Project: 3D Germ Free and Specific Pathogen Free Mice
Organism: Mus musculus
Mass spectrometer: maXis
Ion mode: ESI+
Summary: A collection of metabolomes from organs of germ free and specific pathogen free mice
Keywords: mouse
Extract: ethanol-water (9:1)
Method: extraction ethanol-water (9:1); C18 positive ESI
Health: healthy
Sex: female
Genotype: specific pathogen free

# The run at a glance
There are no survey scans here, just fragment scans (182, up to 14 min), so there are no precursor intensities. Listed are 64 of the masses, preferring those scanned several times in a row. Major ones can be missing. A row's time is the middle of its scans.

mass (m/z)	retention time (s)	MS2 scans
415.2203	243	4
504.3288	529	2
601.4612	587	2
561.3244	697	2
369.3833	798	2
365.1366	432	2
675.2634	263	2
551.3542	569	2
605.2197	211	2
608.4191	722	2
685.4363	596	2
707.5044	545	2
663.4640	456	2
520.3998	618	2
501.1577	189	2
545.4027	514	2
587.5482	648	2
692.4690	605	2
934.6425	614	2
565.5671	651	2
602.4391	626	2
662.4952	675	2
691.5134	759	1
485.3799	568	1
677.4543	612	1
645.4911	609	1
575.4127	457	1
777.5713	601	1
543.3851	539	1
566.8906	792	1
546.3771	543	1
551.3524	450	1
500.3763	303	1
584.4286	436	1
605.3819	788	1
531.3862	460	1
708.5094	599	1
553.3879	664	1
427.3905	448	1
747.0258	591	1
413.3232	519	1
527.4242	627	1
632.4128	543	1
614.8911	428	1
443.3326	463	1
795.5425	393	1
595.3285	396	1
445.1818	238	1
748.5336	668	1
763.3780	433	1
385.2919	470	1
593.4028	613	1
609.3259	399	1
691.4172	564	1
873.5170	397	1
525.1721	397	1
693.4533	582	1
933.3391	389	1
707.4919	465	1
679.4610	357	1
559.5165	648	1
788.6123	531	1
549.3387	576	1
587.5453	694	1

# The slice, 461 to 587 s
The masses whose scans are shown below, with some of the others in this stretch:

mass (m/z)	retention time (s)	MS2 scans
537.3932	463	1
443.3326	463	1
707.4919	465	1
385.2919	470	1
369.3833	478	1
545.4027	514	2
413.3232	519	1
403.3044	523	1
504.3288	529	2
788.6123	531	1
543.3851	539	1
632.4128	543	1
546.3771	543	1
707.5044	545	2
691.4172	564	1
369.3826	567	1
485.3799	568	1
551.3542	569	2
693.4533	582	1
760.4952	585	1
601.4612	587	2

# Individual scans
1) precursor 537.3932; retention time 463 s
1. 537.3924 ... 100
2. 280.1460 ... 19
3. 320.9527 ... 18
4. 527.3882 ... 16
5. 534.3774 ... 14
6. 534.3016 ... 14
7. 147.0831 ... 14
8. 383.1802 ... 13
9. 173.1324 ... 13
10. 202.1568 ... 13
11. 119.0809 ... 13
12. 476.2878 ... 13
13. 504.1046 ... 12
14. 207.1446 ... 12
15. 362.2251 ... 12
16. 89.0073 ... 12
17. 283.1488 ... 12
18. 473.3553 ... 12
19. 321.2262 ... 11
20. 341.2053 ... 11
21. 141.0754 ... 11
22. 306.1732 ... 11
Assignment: Ion formula probably C35H53O4+. Some main peaks are unassigned, so the spectrum may be mixed.

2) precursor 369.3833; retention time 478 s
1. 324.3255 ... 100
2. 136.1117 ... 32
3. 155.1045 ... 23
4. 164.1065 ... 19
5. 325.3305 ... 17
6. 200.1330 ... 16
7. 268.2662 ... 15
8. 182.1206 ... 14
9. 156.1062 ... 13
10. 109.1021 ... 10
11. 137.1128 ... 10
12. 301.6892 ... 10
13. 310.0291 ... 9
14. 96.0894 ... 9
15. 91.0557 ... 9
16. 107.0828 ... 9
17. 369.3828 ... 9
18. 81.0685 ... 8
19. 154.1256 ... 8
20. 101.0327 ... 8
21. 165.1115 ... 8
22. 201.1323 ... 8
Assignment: Ion formula probably C23H49N2O+. (p = 0.86).
Chance of each structure for C23H48N2O [M+H]+: Stearamidopropyl dimethylamine, CCCCCCCCCCCCCCCCCC(=O)NCCCN(C)C, p=0.46; N-[3-(dimethylamino)propyl]-16-methylheptadecanamide, CC(C)CCCCCCCCCCCCCCC(=O)NCCCN(C)C, p=0.11; something else, p=0.43
Peak assignments: 109.1021 C8H13+; 136.1117 C9H14N+; 324.3255 C21H42NO+ loss of C2H7N; 369.3828 C23H49N2O+ (precursor)

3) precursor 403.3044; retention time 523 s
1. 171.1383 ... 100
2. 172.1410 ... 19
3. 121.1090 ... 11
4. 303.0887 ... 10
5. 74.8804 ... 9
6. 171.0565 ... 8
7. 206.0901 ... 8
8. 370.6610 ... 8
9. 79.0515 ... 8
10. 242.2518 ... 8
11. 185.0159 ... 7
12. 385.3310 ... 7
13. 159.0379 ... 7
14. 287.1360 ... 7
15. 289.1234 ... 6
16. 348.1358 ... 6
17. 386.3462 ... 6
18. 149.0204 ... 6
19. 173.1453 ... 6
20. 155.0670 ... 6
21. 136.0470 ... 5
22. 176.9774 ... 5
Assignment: [M+H]+ of C22H42O6; a weak lead is Triethylene glycol bis(2-ethylhexanoate), CCCCC(CC)C(=O)OCCOCCOCCOC(=O)C(CC)CCCC or something close to it. (p = 0.57).
Chance of each structure for C22H42O6 [M+H]+: Triethylene glycol bis(2-ethylhexanoate), CCCCC(CC)C(=O)OCCOCCOCCOC(=O)C(CC)CCCC, p=0.17; something else, p=0.83
Peak assignments: 171.1383 C10H19O2+

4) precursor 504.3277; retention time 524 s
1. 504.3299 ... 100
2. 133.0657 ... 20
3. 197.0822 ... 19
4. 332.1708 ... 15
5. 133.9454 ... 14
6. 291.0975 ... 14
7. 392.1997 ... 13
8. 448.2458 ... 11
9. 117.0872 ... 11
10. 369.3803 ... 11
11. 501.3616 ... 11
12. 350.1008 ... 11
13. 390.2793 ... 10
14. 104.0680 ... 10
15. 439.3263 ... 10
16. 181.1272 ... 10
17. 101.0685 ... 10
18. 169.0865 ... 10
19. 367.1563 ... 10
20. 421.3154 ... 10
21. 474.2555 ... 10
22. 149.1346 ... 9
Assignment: Ion formula probably C27H47NNaO6+. This scan alone may not settle the call.

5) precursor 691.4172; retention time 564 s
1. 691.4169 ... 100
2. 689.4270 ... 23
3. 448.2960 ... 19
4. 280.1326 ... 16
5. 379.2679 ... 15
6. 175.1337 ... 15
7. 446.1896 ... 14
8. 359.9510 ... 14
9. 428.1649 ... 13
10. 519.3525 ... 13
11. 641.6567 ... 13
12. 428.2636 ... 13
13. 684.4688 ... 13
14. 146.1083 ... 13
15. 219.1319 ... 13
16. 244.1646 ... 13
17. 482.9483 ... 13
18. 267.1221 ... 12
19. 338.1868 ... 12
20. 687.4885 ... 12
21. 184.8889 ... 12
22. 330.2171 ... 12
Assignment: Composition C40H60NaO8+; not identified further. Another ion of the same compound would help confirm this.

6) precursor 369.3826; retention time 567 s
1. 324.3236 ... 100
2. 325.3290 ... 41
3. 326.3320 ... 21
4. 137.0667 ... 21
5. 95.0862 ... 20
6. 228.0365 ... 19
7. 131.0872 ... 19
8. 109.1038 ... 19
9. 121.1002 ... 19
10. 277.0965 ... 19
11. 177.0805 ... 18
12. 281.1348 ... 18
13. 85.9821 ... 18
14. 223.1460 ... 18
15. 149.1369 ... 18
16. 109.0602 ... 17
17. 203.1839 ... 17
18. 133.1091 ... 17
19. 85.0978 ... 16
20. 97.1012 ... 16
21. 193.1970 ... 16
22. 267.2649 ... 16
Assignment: Ion formula probably C23H49N2O+.

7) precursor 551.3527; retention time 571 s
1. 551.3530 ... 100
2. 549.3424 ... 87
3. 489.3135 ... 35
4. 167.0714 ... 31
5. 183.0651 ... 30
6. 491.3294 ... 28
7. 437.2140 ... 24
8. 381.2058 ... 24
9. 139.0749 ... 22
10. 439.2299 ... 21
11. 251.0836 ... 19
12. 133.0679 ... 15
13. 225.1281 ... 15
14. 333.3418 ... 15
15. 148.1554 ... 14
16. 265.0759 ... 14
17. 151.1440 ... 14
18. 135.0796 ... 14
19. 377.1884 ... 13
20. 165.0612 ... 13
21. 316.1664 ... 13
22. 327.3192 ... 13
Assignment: Ion formula probably C29H52NaO8+. This scan alone may not settle the call.

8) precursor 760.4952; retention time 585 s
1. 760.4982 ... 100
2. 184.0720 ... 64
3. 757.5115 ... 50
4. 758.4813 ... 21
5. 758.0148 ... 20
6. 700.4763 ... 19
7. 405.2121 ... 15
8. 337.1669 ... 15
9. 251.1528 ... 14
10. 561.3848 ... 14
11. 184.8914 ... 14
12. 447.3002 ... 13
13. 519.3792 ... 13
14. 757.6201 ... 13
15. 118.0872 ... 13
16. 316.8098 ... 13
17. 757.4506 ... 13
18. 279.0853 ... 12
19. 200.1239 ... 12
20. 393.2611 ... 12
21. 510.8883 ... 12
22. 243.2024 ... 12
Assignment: Mass differences fit C2H4O2 to 700.4763. Fragments with one fitting formula: 118.0872 C5H12NO2+. No confident formula. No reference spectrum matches.

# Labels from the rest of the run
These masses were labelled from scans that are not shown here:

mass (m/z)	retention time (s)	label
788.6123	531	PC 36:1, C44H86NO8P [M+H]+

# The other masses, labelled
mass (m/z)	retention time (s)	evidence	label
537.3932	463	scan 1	tentatively C35H53O4+ (the spectrum may be mixed)
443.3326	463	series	likely a PEG-type polymer or detergent, in a series 44.026 Da apart in neutral mass
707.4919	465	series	likely a PEG-type polymer or detergent, in a series 44.026 Da apart in neutral mass
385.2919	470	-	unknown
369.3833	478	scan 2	tentatively C23H49N2O+
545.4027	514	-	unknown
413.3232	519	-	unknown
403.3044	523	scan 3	tentatively Triethylene glycol bis(2-ethylhexanoate) or an isomer, C22H42O6 [M+H]+, usually a lab contaminant
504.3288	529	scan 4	tentatively C27H47NNaO6+
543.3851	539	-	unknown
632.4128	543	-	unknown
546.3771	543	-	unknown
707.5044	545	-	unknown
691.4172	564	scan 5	probably C40H60NaO8+
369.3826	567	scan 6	tentatively C23H49N2O+
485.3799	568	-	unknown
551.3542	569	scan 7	tentatively C29H52NaO8+
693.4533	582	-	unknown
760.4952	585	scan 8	unknown
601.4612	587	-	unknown